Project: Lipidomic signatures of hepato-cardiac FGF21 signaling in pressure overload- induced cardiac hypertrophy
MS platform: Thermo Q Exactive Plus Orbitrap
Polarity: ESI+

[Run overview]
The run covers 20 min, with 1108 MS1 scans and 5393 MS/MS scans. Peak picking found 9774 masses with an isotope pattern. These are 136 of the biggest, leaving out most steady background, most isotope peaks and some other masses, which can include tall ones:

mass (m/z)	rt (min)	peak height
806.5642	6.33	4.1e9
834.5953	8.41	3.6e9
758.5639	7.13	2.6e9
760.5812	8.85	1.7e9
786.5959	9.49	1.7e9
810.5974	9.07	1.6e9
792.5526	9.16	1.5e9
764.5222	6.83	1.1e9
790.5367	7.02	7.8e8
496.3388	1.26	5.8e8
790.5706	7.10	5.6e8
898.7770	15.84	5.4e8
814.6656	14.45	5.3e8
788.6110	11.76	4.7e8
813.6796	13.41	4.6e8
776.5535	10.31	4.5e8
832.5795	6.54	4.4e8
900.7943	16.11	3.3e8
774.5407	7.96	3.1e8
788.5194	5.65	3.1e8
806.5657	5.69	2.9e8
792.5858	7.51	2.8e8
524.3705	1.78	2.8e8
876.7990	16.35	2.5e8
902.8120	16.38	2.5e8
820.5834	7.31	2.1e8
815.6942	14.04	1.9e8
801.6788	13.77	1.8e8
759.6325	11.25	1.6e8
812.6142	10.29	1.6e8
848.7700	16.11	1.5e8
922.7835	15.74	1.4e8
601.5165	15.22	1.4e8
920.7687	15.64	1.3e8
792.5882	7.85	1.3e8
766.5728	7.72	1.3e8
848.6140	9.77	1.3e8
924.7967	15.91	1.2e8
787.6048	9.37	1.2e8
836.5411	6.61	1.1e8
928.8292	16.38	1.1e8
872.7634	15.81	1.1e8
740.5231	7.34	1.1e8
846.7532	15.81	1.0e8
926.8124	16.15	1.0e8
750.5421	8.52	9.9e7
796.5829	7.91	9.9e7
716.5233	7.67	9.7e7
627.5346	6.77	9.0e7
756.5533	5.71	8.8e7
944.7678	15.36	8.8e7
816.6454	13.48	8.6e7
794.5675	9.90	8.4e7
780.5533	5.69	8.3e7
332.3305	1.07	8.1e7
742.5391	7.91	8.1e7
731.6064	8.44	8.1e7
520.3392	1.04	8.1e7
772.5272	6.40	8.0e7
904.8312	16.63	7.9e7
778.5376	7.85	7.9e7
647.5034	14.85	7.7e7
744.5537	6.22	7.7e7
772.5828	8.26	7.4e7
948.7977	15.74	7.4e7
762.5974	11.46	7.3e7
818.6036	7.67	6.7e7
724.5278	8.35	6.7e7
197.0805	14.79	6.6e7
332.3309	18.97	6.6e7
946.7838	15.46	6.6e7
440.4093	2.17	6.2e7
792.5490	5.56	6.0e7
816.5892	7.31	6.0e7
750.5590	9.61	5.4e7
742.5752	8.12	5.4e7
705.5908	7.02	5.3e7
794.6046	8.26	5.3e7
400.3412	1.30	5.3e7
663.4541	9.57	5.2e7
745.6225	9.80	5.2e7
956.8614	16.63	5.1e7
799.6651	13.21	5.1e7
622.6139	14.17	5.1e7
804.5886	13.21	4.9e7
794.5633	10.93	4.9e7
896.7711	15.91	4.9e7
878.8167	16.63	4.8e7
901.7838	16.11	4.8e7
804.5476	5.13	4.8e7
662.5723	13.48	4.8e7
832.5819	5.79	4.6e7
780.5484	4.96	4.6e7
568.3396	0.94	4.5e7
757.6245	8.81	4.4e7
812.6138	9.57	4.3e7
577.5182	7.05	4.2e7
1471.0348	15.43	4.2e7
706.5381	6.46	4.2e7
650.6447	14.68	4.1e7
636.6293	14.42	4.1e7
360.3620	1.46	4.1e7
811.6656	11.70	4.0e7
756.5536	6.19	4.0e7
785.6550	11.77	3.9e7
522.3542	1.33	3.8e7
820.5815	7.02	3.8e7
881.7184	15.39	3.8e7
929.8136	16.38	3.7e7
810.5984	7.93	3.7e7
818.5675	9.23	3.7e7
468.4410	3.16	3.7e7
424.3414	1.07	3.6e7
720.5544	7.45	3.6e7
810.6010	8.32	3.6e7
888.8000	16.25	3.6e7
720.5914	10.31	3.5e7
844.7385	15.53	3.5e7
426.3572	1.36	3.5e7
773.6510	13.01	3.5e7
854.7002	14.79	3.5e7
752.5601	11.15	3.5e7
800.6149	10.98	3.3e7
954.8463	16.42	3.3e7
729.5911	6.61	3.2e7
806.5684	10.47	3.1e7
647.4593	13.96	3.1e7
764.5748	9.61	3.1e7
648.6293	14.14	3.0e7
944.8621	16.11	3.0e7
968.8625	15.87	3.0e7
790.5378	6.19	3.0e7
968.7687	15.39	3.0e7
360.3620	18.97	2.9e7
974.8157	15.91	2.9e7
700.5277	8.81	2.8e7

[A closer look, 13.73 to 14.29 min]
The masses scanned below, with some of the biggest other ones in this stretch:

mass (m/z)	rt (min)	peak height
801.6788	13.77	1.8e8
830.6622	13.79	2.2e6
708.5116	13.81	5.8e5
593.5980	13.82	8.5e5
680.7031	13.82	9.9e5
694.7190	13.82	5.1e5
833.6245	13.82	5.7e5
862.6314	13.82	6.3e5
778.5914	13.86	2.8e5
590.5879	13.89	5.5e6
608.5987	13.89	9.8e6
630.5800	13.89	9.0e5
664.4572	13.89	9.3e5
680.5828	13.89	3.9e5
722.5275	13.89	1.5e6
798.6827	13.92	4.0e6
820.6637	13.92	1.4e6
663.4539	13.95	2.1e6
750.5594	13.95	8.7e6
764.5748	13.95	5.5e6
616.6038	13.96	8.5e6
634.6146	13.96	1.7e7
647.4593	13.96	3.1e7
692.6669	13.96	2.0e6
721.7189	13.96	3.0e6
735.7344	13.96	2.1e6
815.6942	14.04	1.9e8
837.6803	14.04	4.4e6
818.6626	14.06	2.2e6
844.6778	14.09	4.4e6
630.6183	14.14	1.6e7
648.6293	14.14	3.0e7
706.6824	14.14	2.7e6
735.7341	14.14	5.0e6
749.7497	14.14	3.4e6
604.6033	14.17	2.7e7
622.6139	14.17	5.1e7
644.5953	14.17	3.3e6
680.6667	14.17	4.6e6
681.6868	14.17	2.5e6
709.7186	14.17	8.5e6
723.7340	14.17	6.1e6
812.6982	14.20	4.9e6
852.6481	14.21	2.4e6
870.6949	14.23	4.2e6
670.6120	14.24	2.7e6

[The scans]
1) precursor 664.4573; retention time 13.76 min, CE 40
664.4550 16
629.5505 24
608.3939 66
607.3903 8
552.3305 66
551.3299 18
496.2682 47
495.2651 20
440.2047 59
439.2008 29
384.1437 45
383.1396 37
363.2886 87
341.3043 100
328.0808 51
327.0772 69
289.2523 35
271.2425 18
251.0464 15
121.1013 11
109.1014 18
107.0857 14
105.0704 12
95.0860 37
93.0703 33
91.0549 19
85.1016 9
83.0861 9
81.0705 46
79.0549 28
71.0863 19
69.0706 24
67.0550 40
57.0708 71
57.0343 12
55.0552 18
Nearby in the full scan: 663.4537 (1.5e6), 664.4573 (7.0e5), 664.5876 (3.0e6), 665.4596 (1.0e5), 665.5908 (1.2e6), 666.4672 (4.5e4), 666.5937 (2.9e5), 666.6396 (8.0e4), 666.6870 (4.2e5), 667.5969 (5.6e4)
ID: Ion formula C42H64O4P+; adduct and structure open. Likely class: Organic phosphoric acids and derivatives. The selected precursor is its M+1 isotope peak. The spectrum may be mixed.

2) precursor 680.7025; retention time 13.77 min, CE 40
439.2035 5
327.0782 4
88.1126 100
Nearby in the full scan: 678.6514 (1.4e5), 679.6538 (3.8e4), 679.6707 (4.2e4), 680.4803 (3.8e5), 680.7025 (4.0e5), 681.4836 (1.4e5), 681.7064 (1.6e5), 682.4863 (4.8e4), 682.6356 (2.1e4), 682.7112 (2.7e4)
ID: Small ions: 88.1126 C5H14N+. Ranked ion formulas (unconfirmed): C48H90N+ 0.28; C43H90N3O2+ 0.11.

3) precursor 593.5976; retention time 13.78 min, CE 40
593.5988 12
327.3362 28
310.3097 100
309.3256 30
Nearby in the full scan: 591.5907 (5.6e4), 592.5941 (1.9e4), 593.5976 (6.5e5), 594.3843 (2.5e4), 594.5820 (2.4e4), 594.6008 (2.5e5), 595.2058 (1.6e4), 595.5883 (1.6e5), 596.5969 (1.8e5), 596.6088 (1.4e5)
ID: Likely CCCCCCCCCCCCCCCCCC(=O)NCCNC(=O)CCCCCCCCCCCCCCCCC or a close isomer (C38H76N2O2, [M+H]+). Likely class: Fatty Acyls.
Peak assignments:
309.3256 = C20H41N2+
310.3097 = C20H40NO+
327.3362 = C20H43N2O+
593.5988 = C38H77N2O2+ (precursor)

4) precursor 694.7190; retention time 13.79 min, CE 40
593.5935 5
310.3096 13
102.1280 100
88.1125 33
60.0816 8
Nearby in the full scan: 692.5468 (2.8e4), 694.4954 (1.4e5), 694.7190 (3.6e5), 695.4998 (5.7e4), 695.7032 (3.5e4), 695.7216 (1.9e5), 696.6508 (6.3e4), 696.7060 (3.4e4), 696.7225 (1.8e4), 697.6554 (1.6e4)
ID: Small ions: 102.1280 C6H16N+, 88.1125 C5H14N+, 60.0816 C3H10N+. Ranked ion formulas (unconfirmed): C49H92N+ 0.46.

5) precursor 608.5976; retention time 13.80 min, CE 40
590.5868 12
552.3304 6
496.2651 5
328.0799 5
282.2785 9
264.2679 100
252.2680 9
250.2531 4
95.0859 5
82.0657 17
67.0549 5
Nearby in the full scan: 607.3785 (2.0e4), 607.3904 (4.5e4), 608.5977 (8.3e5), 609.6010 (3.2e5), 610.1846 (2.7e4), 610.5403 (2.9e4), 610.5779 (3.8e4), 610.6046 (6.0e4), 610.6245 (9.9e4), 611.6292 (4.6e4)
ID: ceramide; Cer 18:1;O2/21:0; C39H77NO3; [M+H]+.
Peak assignments:
67.0549 = C5H7+
82.0657 = C5H8N+
95.0859 = C7H11+
250.2531 = C17H32N+
252.2680 = C17H34N+
264.2679 = C18H34N+
282.2785 = C18H36NO+
590.5868 = C39H76NO2+

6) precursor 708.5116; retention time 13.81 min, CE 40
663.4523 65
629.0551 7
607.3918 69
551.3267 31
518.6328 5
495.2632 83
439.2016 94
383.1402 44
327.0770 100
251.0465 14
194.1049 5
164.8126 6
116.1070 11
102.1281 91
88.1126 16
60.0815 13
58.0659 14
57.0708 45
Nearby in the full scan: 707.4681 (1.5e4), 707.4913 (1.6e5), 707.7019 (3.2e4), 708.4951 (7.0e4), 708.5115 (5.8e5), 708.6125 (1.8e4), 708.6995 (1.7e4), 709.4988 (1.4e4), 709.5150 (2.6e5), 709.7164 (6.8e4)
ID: Small ions: 102.1281 C6H16N+, 88.1126 C5H14N+, 60.0815 C3H10N+, 58.0659 C3H8N+, 57.0708 C4H9+.

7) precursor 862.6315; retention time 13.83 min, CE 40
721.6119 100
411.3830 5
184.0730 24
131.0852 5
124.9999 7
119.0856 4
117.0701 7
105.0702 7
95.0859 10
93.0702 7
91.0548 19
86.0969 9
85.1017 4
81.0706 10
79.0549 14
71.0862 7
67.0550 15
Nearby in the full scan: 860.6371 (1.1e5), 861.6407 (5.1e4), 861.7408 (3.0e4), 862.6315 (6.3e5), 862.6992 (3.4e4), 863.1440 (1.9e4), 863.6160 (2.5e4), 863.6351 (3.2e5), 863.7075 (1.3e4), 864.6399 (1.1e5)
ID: Ion formula C50H89NO8P+; adduct and structure open.

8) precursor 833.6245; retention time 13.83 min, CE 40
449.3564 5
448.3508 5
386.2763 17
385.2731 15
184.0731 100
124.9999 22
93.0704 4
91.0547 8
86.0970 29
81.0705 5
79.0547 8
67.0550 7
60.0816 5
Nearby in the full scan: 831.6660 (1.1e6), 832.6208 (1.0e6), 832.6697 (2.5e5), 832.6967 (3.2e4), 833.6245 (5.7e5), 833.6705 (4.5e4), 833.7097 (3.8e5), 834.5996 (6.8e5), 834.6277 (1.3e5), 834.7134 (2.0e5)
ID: Ion formula C49H87NO7P+; adduct and structure open. The selected precursor is its M+1 isotope peak.

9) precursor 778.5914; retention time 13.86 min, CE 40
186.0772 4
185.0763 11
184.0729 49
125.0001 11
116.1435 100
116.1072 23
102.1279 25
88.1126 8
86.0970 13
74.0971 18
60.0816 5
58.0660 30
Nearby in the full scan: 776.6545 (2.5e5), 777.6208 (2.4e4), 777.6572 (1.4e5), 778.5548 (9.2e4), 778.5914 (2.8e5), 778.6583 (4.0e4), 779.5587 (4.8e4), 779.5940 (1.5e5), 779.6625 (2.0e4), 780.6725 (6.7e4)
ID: Small ions: 116.1435 C7H18N+, 102.1279 C6H16N+, 88.1126 C5H14N+, 86.0970 C5H12N+, 74.0971 C4H12N+, 60.0816 C3H10N+, 58.0660 C3H8N+.

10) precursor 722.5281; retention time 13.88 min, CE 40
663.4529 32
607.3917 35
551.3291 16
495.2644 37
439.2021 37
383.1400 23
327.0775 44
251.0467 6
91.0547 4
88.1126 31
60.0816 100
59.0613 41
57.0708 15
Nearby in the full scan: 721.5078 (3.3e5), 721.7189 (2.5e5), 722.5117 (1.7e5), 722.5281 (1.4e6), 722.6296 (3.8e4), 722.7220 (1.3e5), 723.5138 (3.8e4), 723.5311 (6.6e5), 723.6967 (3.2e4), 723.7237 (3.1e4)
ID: Small ions: 88.1126 C5H14N+, 60.0816 C3H10N+, 59.0613 C2H7N2+, 57.0708 C4H9+.

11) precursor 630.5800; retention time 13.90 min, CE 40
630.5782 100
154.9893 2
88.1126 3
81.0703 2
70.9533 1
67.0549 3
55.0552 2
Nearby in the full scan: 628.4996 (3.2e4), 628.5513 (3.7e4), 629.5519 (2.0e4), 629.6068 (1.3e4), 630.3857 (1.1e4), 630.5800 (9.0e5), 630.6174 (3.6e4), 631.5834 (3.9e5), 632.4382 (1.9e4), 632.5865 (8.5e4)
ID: Elutes with scan 5, and the two masses fit one molecule, C39H77NO3, as [M+H]+ there and [M+Na]+ here. Probably Cer 39:1;O2, C39H77NO3, as [M+Na]+. This ion alone may not settle the call.
Peak assignments:
55.0552 = C4H7+
67.0549 = C5H7+
81.0703 = C6H9+
88.1126 = C5H14N+
630.5782 = C39H77NNaO3+ (precursor)

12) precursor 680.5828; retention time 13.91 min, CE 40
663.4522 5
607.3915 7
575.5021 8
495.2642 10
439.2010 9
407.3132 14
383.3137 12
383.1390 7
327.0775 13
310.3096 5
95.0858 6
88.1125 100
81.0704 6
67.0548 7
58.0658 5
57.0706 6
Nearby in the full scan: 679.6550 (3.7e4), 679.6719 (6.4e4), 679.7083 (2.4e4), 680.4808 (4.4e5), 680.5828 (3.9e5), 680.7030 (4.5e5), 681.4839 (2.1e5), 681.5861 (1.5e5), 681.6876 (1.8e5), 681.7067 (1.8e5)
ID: Ion formula probably C41H78NO6+. The spectrum may be mixed.
Peak assignments:
57.0706 = C4H9+
67.0548 = C5H7+
81.0704 = C6H9+
95.0858 = C7H11+
310.3096 = C20H40NO+
575.5021 = C37H67O4+

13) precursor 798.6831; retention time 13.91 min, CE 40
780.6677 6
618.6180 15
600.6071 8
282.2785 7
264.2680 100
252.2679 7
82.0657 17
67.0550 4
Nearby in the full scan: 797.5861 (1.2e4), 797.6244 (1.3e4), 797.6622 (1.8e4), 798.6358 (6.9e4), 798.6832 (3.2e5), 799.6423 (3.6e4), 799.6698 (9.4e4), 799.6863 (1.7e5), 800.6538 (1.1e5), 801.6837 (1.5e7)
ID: Fragments are those of a hexosylceramide. Mass fits HexCer 18:1;O2/23:0, C47H91NO8, as [M+H]+.
Peak assignments:
67.0550 = C5H7+
82.0657 = C5H8N+
252.2679 = C17H34N+
264.2680 = C18H34N+
282.2785 = C18H36NO+
600.6071 = C41H78NO+
618.6180 = C41H80NO2+

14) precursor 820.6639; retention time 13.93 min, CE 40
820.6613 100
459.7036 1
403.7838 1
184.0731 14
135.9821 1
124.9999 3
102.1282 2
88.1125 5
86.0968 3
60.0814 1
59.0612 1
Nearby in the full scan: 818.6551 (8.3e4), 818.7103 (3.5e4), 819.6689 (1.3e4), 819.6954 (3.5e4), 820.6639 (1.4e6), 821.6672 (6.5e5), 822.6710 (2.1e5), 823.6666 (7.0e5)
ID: Elutes with scan 13, and together they fit one molecule, C47H91NO8, as [M+H]+ there and [M+Na]+ here. Without that clue: Small ions: 102.1282 C6H16N+, 88.1125 C5H14N+, 86.0968 C5H12N+, 60.0814 C3H10N+, 59.0612 C2H7N2+.

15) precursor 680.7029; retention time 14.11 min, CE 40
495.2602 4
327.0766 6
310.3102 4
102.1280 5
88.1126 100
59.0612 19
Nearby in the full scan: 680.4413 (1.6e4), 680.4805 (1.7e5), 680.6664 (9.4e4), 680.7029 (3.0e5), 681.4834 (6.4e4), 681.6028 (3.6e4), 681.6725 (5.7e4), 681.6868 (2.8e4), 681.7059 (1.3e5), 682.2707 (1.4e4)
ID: Small ions: 88.1126 C5H14N+, 59.0612 C2H7N2+. Ranked ion formulas (unconfirmed): C48H90N+ 0.32.

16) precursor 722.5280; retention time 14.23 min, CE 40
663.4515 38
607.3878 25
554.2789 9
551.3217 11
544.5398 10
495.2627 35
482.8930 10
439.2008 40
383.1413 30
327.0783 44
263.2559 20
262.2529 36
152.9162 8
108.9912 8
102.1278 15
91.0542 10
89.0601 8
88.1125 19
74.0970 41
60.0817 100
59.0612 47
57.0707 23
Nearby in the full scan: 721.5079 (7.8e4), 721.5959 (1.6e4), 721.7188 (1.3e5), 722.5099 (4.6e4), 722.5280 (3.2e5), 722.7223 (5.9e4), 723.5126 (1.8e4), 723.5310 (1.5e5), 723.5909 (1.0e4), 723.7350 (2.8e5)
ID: Small ions: 102.1278 C6H16N+, 91.0542 C7H7+, 89.0601 C4H9O2+, 88.1125 C5H14N+, 74.0970 C4H12N+, 60.0817 C3H10N+, 59.0612 C2H7N2+, 57.0707 C4H9+.

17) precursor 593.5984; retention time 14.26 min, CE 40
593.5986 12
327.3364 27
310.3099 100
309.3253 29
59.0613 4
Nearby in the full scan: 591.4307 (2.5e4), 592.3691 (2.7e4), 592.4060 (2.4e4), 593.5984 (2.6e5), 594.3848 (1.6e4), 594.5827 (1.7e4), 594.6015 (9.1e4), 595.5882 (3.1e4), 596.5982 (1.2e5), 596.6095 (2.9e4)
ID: Likely CCCCCCCCCCCCCCCCCC(=O)NCCNC(=O)CCCCCCCCCCCCCCCCC or a close isomer (C38H76N2O2, [M+H]+). Likely class: Fatty Acyls.
Peak assignments:
59.0613 = C2H7N2+
310.3099 = C20H40NO+
327.3364 = C20H43N2O+
593.5986 = C38H77N2O2+ (precursor)

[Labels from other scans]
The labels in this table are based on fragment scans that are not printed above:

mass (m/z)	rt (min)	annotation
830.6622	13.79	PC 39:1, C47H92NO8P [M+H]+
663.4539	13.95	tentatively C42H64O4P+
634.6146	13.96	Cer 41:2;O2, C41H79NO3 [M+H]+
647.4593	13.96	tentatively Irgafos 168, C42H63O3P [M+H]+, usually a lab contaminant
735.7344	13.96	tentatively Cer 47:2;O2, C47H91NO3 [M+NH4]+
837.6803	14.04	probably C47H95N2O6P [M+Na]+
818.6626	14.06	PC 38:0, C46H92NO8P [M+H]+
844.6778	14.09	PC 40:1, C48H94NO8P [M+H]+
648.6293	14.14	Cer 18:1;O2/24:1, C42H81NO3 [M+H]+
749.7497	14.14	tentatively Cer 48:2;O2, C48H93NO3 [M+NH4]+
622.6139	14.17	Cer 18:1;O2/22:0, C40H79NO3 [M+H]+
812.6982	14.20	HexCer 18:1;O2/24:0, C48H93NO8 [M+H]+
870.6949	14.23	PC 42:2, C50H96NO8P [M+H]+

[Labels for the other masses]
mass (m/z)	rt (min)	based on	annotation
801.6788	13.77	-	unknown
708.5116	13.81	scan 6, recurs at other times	unknown (perhaps background, or a peak's tail)
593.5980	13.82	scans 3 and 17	likely CCCCCCCCCCCCCCCCCC(=O)NCCNC(=O)CCCCCCCCCCCCCCCCC or an isomer, C38H76N2O2 [M+H]+, usually a lab contaminant
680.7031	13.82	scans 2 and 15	unknown
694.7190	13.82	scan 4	unknown
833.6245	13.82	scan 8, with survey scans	probably an isotope peak of 832.6210
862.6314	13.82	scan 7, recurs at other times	probably C50H89NO8P+ (perhaps background, or a peak's tail)
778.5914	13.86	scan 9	unknown
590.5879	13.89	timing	probably [M+H-H2O]+ of the molecule that gives 608.5987 (Cer 18:1;O2/21:0)
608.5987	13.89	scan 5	Cer 18:1;O2/21:0, C39H77NO3 [M+H]+
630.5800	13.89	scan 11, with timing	probably [M+Na]+ of the molecule that gives 608.5987 (Cer 18:1;O2/21:0)
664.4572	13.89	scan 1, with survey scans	probably an isotope peak of 663.4539
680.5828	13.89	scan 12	tentatively C41H78NO6+ (the spectrum may be mixed)
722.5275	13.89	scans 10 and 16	unknown
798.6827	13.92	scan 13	HexCer 18:1;O2/23:0, C47H91NO8 [M+H]+
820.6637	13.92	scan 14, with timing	probably [M+Na]+ of the molecule that gives 798.6827 (HexCer 18:1;O2/23:0)
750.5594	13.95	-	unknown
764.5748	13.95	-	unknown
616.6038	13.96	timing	probably [M+H-H2O]+ of the molecule that gives 634.6146 (Cer 41:2;O2)
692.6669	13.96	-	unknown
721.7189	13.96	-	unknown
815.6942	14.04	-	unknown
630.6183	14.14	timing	probably [M+H-H2O]+ of the molecule that gives 648.6293 (Cer 18:1;O2/24:1)
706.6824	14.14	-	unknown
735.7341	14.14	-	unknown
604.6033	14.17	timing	probably [M+H-H2O]+ of the molecule that gives 622.6139 (Cer 18:1;O2/22:0)
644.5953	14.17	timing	probably [M+Na]+ of the molecule that gives 622.6139 (Cer 18:1;O2/22:0)
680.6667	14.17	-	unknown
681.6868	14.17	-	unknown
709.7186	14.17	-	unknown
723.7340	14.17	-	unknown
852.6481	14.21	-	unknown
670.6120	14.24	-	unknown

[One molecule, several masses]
- At 13.89 min, 3 masses probably come from one molecule, Cer 18:1;O2/21:0 (C39H77NO3): 608.5987 [M+H]+, 630.5800 [M+Na]+ and 590.5879 [M+H-H2O]+.
- At 13.92 min, 2 masses probably come from one molecule, HexCer 18:1;O2/23:0 (C47H91NO8): 798.6827 [M+H]+ and 820.6637 [M+Na]+.
- At 13.96 min, 2 masses probably come from one molecule, Cer 41:2;O2 (C41H79NO3): 634.6146 [M+H]+ and 616.6038 [M+H-H2O]+.
- At 14.14 min, 2 masses probably come from one molecule, Cer 18:1;O2/24:1 (C42H81NO3): 648.6293 [M+H]+ and 630.6183 [M+H-H2O]+.
- At 14.17 min, 3 masses probably come from one molecule, Cer 18:1;O2/22:0 (C40H79NO3): 622.6139 [M+H]+, 644.5953 [M+Na]+ and 604.6033 [M+H-H2O]+.